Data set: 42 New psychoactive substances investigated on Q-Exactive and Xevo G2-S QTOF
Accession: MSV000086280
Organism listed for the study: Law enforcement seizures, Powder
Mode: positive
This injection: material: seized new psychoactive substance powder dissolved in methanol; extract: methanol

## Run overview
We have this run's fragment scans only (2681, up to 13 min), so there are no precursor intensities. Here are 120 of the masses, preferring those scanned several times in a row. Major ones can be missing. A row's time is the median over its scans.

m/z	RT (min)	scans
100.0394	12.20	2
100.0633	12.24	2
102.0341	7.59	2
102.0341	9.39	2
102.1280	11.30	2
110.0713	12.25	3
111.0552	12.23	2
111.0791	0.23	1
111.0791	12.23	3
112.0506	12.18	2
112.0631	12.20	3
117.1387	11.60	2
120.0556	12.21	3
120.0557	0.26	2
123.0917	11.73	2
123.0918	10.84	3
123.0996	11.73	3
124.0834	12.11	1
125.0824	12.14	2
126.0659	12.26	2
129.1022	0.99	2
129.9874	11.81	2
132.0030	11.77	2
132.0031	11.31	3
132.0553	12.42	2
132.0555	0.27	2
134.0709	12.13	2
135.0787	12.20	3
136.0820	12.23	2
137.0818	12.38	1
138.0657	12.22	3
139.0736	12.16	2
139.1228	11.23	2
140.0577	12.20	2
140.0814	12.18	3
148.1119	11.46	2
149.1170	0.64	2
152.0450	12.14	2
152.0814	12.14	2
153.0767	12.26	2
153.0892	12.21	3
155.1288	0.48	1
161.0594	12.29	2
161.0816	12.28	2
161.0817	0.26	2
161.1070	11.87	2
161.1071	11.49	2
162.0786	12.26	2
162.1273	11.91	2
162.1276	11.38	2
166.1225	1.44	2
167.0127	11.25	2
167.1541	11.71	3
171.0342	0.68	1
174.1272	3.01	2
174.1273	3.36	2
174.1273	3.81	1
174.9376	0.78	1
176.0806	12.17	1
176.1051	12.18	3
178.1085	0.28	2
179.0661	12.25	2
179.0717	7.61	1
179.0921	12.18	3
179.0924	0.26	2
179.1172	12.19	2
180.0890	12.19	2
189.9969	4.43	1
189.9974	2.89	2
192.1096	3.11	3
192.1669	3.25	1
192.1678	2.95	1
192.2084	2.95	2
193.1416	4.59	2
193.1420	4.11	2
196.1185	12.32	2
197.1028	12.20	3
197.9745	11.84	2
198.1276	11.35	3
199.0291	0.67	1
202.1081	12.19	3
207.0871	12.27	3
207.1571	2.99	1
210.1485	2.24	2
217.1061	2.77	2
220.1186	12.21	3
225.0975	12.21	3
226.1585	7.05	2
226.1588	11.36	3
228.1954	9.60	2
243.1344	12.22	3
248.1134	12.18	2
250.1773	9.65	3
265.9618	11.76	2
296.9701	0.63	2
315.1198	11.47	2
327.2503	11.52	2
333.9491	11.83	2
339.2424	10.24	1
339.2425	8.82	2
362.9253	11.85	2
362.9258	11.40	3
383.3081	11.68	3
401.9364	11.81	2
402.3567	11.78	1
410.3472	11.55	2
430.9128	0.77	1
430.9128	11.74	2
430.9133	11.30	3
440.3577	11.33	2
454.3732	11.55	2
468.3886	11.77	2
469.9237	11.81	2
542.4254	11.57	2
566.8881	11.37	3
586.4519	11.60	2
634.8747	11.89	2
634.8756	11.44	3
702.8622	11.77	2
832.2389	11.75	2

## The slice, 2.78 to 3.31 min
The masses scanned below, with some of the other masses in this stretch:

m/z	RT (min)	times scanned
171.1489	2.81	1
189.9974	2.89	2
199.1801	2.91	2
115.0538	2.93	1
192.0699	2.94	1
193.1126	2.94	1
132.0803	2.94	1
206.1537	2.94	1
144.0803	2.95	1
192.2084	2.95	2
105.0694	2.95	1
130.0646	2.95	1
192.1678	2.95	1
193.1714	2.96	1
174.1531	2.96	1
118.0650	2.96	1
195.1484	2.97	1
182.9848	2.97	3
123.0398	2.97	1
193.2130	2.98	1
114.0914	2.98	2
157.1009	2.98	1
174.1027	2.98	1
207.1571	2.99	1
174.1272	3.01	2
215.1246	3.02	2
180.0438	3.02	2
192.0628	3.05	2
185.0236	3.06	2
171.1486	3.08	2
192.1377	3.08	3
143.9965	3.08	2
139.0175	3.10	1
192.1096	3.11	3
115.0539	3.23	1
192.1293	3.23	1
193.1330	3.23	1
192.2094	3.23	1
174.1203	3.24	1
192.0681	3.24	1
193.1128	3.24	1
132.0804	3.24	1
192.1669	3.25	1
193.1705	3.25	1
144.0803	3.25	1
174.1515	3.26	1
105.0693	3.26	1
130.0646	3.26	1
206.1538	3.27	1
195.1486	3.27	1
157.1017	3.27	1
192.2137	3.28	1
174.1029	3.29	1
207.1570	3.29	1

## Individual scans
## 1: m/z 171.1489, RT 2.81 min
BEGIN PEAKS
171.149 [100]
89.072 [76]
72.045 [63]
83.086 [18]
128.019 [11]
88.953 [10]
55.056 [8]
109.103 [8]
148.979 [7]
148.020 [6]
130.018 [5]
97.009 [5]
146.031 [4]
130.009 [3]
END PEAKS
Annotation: C9H19N2O+; most likely C9H18N2O as [M+H]+. No structure assigned. Estimated probability 0.90.
Peaks:
m/z 171.149 precursor
m/z 109.103 C8H13+ (loss of CH6N2O)
m/z 89.072 C3H9N2O+ (loss of C6H10)
m/z 83.086 C6H11+ (loss of C3H8N2O)
m/z 72.045 C3H6NO+ (loss of C6H13N)
m/z 55.056 C4H7+ (loss of C5H12N2O)
Ranked candidates for C9H18N2O [M+H]+:
3-Cyclohexyl-1,1-dimethylurea, CN(C)C(=O)NC1CCCCC1: 0.49
other: 0.51

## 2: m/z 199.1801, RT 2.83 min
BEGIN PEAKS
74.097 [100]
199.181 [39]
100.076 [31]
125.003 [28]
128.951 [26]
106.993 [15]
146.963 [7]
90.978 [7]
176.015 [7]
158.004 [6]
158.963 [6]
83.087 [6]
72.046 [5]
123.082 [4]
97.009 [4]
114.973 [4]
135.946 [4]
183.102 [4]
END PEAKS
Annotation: C11H23N2O+; most likely C11H22N2O as [M+H]+. No structure assigned. Estimated probability 0.91.
Peaks:
m/z 199.181 precursor
m/z 100.076 C5H10NO+ (loss of C6H13N)
m/z 83.087 C6H11+ (loss of C5H12N2O)
m/z 74.097 C4H12N+ (loss of C7H11NO)
m/z 72.046 C3H6NO+ (loss of C8H17N)
Ranked candidates for C11H22N2O [M+H]+:
3-cyclohexyl-1,1-diethylurea, CCN(CC)C(=O)NC1CCCCC1: 0.36
other: 0.64

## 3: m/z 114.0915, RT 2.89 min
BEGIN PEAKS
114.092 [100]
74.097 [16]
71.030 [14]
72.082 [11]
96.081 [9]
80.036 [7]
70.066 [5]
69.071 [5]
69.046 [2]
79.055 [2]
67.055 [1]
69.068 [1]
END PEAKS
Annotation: C6H12NO+; most likely C6H11NO as [M+H]+. No structure assigned. Estimated probability 0.97.
Peaks:
m/z 114.092 precursor
m/z 96.081 C6H10N+ (loss of H2O)
m/z 79.055 C6H7+ (loss of H2O + NH3)
m/z 72.082 C4H10N+ (loss of C2H2O)
m/z 70.066 C4H8N+ (loss of C2H4O)
m/z 69.071 C5H9+ (loss of CH3NO)
m/z 67.055 C5H7+ (loss of CH5NO)
Ranked candidates for C6H11NO [M+H]+:
Caprolactam, OC1=NCCCCC1: 0.39
azepan-4-one, O=C1CCCNCC1: 0.03
2-Acetylpyrrolidine, CC(=O)C1CCCN1: 0.03
other: 0.55

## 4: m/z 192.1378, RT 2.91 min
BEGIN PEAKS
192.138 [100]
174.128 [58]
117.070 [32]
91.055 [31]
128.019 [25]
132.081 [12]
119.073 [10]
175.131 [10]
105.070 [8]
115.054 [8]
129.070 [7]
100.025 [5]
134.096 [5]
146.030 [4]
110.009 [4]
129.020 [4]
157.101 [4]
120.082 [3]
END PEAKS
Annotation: Ion formula probably C12H18NO+. Estimated probability 0.78.
Peaks:
m/z 192.138 precursor
m/z 174.128 C12H16N+ (loss of H2O)
m/z 157.101 C12H13+ (loss of H2O + NH3)
m/z 134.096 C9H12N+ (loss of C3H6O)
m/z 132.081 C9H10N+ (loss of C3H8O)
m/z 129.070 C10H9+
m/z 120.082 C8H10N+ (loss of C4H8O)
m/z 117.070 C9H9+ (loss of C3H9NO)
m/z 115.054 C9H7+
m/z 105.070 C8H9+ (loss of C4H9NO)
m/z 91.055 C7H7+ (loss of C5H11NO)

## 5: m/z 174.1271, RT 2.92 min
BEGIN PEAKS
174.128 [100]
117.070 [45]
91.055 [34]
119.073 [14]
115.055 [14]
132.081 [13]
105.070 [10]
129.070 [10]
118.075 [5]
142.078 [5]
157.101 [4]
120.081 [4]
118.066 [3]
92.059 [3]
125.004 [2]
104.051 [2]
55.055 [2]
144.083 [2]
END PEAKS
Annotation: Ion formula C12H16N+; adduct and structure open. Estimated probability 1.00.
Peaks:
m/z 174.128 precursor
m/z 157.101 C12H13+ (loss of NH3)
m/z 144.083 C10H10N+ (loss of C2H6)
m/z 132.081 C9H10N+ (loss of C3H6)
m/z 129.070 C10H9+ (loss of C2H7N)
m/z 120.081 C8H10N+ (loss of C4H6)
m/z 118.066 C8H8N+ (loss of C4H8)
m/z 117.070 C9H9+ (loss of C3H7N)
m/z 115.055 C9H7+ (loss of C3H9N)
m/z 105.070 C8H9+ (loss of C4H7N)
m/z 104.051 C7H6N+ (loss of C5H10)
m/z 91.055 C7H7+ (loss of C5H9N)
m/z 55.055 C4H7+ (loss of C8H9N)

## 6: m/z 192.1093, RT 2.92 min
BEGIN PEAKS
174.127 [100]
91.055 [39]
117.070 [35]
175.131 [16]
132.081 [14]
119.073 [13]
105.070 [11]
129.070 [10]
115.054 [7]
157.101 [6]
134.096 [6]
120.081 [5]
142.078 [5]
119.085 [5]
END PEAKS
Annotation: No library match. No confident formula.

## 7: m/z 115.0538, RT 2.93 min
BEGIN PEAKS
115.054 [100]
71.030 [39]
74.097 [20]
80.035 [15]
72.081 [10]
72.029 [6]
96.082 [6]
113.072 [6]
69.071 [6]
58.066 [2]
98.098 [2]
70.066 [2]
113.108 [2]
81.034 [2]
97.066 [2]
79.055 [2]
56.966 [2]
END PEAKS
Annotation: Ion formula probably C9H7+. This ion alone may not settle the call.

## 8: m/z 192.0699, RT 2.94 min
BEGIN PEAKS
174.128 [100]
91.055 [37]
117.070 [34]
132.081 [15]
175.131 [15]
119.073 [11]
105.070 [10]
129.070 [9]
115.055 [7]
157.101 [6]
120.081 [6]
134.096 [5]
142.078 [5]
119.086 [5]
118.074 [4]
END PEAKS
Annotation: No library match. No confident formula.

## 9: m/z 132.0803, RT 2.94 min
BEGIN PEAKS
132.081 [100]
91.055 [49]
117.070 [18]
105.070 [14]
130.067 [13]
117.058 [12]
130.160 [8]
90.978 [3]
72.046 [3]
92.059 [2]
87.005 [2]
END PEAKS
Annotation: Ion formula C9H10N+; adduct and structure open. Estimated probability 1.00.
Peaks:
m/z 132.081 precursor
m/z 105.070 C8H9+ (loss of HCN)
m/z 91.055 C7H7+ (loss of C2H3N)

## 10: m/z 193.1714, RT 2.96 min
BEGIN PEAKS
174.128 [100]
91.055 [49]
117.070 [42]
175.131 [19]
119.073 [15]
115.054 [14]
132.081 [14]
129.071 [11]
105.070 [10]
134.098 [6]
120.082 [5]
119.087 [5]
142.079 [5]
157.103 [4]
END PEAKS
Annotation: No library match. Ranked ion formulas (unconfirmed): C12H21N2+, score 0.09. Small ions: 134.098 C9H12N+, 120.082 C8H10N+, 91.055 C7H7+. Often a marker: 91.055 (benzyl or tropylium); isomers are possible.

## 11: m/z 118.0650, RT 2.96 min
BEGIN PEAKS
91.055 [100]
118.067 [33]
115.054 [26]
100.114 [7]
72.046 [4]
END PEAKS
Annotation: Ion formula C8H8N+; adduct and structure open. Estimated probability 0.98.
Peaks:
m/z 91.055 C7H7+ (loss of HCN)

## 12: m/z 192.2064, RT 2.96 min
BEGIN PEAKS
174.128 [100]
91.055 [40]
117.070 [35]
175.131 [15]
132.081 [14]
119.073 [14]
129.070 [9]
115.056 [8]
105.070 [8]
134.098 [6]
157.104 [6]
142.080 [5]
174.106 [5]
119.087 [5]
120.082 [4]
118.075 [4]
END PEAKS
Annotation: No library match. No confident formula.

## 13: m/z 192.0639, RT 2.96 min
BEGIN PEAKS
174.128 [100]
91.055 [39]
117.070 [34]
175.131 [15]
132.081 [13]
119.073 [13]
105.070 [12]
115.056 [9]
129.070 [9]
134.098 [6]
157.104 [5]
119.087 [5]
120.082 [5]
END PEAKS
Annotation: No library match. No confident formula. Small ions: 91.055 C7H7+. Often a marker: 91.055 (benzyl or tropylium); isomers are possible.

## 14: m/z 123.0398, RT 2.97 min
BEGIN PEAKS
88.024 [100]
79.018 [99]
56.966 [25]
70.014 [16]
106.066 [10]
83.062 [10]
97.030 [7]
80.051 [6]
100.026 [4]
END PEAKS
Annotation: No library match. No confident formula.

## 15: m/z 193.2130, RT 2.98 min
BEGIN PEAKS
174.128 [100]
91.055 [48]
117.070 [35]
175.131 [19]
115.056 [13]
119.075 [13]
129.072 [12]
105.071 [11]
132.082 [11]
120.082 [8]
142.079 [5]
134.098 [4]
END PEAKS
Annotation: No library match. No confident formula.

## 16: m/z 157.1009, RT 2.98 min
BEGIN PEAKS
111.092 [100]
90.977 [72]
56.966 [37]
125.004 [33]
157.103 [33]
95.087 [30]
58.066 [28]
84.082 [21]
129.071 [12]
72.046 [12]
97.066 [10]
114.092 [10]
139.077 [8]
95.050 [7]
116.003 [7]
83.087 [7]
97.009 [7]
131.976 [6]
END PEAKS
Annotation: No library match. No confident formula. Mass differences fit C2H4 to 129.071. Small ions: 129.071 C10H9+, 95.087 C7H11+, 83.087 C6H11+.

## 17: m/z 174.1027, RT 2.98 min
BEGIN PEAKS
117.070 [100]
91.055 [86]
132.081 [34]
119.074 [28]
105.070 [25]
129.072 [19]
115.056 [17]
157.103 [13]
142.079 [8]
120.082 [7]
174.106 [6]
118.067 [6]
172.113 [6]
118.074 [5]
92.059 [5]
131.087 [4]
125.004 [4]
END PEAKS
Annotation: C10H12N3+; most likely C10H11N3 as [M+H]+. No structure assigned. Estimated probability 0.74.
Peaks:
m/z 132.081 C9H10N+ (loss of CH2N2)
m/z 120.082 C8H10N+ (loss of C2H2N2)
m/z 118.067 C8H8N+ (loss of C2H4N2)
m/z 117.070 C9H9+ (loss of CH3N3)
m/z 115.056 C9H7+ (loss of CH5N3)
m/z 105.070 C8H9+ (loss of C2H3N3)
m/z 91.055 C7H7+ (loss of C3H5N3)

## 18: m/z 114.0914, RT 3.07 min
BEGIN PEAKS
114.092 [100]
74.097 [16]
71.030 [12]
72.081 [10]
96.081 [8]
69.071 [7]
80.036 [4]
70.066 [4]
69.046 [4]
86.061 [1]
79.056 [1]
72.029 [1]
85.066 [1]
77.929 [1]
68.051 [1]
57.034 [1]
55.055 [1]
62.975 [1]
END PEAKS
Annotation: C6H12NO+; most likely C6H11NO as [M+H]+. No structure assigned. Estimated probability 0.98.
Peaks:
m/z 114.092 precursor
m/z 96.081 C6H10N+ (loss of H2O)
m/z 86.061 C4H8NO+ (loss of C2H4)
m/z 85.066 C5H9O+ (loss of CH3N)
m/z 79.056 C6H7+ (loss of H2O + NH3)
m/z 72.081 C4H10N+ (loss of C2H2O)
m/z 70.066 C4H8N+ (loss of C2H4O)
m/z 69.071 C5H9+ (loss of CH3NO)
m/z 68.051 C4H6N+ (loss of C2H6O)
m/z 57.034 C3H5O+ (loss of C3H7N)
m/z 55.055 C4H7+ (loss of C2H5NO)
Ranked candidates for C6H11NO [M+H]+:
Caprolactam, OC1=NCCCCC1: 0.39
azepan-4-one, O=C1CCCNCC1: 0.03
2-Acetylpyrrolidine, CC(=O)C1CCCN1: 0.03
other: 0.55

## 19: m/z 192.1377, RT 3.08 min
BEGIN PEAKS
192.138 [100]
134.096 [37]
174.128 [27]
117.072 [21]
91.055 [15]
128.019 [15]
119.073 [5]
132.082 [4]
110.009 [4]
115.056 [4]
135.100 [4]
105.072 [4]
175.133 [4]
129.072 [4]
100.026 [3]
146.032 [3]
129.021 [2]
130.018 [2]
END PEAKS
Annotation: C12H18NO+; most likely C12H17NO as [M+H]+. No structure assigned. Estimated probability 0.93.
Peaks:
m/z 192.138 precursor
m/z 174.128 C12H16N+ (loss of H2O)
m/z 134.096 C9H12N+ (loss of C3H6O)
m/z 132.082 C9H10N+ (loss of C3H8O)
m/z 129.072 C10H9+
m/z 117.072 C9H9+ (loss of C3H9NO)
m/z 115.056 C9H7+
m/z 105.072 C8H9+ (loss of C4H9NO)
m/z 91.055 C7H7+ (loss of C5H11NO)
Ranked candidates for C12H17NO [M+H]+:
3,5-dimethyl-2-phenylmorpholine, CC1COC(c2ccccc2)C(C)N1: 0.29
2-Phenyl-3,6-dimethylmorpholine, CC1CNC(C)C(c2ccccc2)O1: 0.05
other: 0.66

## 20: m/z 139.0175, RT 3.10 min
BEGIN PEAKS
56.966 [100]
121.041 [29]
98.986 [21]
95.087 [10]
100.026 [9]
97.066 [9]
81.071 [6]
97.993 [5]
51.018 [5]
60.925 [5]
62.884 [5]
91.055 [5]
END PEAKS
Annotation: Probably not a sample metabolite as such: calcium adduct ion, CaC4H7N2O+. A better scan would help confirm this. Estimated probability 0.90.

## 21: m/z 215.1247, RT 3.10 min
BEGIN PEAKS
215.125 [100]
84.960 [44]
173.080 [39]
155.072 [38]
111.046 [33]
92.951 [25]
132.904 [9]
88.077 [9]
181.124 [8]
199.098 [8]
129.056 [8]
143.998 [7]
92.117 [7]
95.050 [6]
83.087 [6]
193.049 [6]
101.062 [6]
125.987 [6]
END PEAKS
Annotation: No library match. No confident formula.

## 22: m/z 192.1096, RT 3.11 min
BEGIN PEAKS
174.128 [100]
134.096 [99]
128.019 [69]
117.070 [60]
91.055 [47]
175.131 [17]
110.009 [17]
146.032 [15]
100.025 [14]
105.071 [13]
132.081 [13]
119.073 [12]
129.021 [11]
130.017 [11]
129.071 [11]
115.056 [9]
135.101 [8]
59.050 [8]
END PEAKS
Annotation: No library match. No confident formula.

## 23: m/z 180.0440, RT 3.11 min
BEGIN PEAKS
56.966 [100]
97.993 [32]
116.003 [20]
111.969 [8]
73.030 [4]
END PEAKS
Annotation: Probably not a sample metabolite as such: calcium adduct ion, CaC6H10N3O+. Estimated probability 0.90.

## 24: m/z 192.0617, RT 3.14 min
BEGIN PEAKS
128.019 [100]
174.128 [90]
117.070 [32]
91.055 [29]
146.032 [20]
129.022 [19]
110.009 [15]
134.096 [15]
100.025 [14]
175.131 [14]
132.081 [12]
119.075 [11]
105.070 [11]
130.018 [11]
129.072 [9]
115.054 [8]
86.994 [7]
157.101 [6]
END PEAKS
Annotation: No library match. No confident formula. Small ions: 91.055 C7H7+. Often a marker: 91.055 (benzyl or tropylium); isomers are possible.

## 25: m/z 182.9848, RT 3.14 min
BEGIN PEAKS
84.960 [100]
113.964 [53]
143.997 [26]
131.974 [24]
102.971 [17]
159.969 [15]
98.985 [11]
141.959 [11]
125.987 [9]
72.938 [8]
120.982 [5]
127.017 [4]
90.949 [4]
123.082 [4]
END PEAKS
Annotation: Likely inorganic or metal-containing ion. Estimated probability 0.80.

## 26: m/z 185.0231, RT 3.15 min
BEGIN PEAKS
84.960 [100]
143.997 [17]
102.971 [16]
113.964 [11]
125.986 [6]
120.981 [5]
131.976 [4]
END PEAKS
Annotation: Probably not a sample metabolite as such: calcium adduct ion, CaC6H8N3Na+. Estimated probability 0.73.

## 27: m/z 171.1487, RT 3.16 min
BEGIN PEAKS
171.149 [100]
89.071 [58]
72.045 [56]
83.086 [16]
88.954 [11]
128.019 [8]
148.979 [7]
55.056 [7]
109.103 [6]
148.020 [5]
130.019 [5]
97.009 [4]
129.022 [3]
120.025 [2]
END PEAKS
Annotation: C9H19N2O+; most likely C9H18N2O as [M+H]+. No structure assigned. Estimated probability 0.90.
Peaks:
m/z 171.149 precursor
m/z 109.103 C8H13+ (loss of CH6N2O)
m/z 89.071 C3H9N2O+ (loss of C6H10)
m/z 83.086 C6H11+ (loss of C3H8N2O)
m/z 72.045 C3H6NO+ (loss of C6H13N)
m/z 55.056 C4H7+ (loss of C5H12N2O)
Ranked candidates for C9H18N2O [M+H]+:
3-Cyclohexyl-1,1-dimethylurea, CN(C)C(=O)NC1CCCCC1: 0.48
other: 0.52

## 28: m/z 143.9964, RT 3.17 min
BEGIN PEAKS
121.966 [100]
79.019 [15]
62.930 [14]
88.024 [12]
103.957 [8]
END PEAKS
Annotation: Likely inorganic or metal-containing ion. A better scan would help confirm this. Estimated probability 0.76.

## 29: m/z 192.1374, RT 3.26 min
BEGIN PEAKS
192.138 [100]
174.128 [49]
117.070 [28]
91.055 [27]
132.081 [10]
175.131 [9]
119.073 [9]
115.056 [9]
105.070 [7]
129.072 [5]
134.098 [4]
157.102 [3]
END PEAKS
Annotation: C12H18NO+; most likely C12H17NO as [M+H]+. No structure assigned. Estimated probability 0.74.
Peaks:
m/z 192.138 precursor
m/z 174.128 C12H16N+ (loss of H2O)
m/z 157.102 C12H13+ (loss of H2O + NH3)
m/z 134.098 C9H12N+ (loss of C3H6O)
m/z 132.081 C9H10N+ (loss of C3H8O)
m/z 129.072 C10H9+
m/z 117.070 C9H9+ (loss of C3H9NO)
m/z 115.056 C9H7+
m/z 105.070 C8H9+ (loss of C4H9NO)
m/z 91.055 C7H7+ (loss of C5H11NO)
Ranked candidates for C12H17NO [M+H]+:
2-Phenyl-3,6-dimethylmorpholine, CC1CNC(C)C(c2ccccc2)O1: 0.24
2-ethyl-4-methyl-5-phenyl-1,3-oxazolidine, CCC1NC(C)C(c2ccccc2)O1: 0.03
other: 0.73

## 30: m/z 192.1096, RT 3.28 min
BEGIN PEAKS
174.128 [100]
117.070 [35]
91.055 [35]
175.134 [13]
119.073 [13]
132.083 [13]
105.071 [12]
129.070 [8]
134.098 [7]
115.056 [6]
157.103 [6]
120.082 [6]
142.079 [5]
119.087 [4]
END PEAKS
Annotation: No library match. No confident formula.

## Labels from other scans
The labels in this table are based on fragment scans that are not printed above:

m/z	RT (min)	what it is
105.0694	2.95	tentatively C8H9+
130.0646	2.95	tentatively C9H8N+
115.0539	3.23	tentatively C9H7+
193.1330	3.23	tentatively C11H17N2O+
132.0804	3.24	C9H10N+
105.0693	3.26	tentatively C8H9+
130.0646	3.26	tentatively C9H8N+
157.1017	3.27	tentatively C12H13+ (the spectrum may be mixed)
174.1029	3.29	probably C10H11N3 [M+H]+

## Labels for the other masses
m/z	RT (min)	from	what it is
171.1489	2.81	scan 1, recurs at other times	probably C9H18N2O [M+H]+ (perhaps background, or a peak's tail)
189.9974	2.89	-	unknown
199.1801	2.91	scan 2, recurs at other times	probably C11H22N2O [M+H]+ (perhaps background, or a peak's tail)
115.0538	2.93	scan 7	tentatively C9H7+
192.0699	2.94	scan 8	unknown
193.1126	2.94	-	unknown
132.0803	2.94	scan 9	C9H10N+
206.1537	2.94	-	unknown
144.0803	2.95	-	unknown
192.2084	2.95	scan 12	unknown
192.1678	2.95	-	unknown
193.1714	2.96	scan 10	unknown
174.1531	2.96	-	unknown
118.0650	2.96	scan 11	C8H8N+
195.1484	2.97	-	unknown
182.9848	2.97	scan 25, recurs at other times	probably an inorganic or metal-containing ion (perhaps background, or a peak's tail)
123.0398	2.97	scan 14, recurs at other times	unknown (perhaps background, or a peak's tail)
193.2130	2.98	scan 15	unknown
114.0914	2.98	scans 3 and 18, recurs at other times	probably C6H11NO [M+H]+ (perhaps background, or a peak's tail)
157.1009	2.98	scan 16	unknown
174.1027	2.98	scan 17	probably C10H11N3 [M+H]+
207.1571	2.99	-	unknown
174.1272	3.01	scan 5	C12H16N+
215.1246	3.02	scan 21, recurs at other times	unknown (perhaps background, or a peak's tail)
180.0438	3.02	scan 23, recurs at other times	probably a calcium adduct ion (perhaps background, or a peak's tail)
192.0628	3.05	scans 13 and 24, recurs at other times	unknown (perhaps background, or a peak's tail)
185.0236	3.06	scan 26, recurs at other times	probably a calcium adduct ion (perhaps background, or a peak's tail)
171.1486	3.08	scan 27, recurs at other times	probably C9H18N2O [M+H]+ (perhaps background, or a peak's tail)
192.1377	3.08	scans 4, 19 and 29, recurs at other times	probably C12H17NO [M+H]+ (perhaps background, or a peak's tail)
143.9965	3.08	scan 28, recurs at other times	probably an inorganic or metal-containing ion (perhaps background, or a peak's tail)
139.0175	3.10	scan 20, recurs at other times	probably a calcium adduct ion (perhaps background, or a peak's tail)
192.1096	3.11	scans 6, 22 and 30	unknown
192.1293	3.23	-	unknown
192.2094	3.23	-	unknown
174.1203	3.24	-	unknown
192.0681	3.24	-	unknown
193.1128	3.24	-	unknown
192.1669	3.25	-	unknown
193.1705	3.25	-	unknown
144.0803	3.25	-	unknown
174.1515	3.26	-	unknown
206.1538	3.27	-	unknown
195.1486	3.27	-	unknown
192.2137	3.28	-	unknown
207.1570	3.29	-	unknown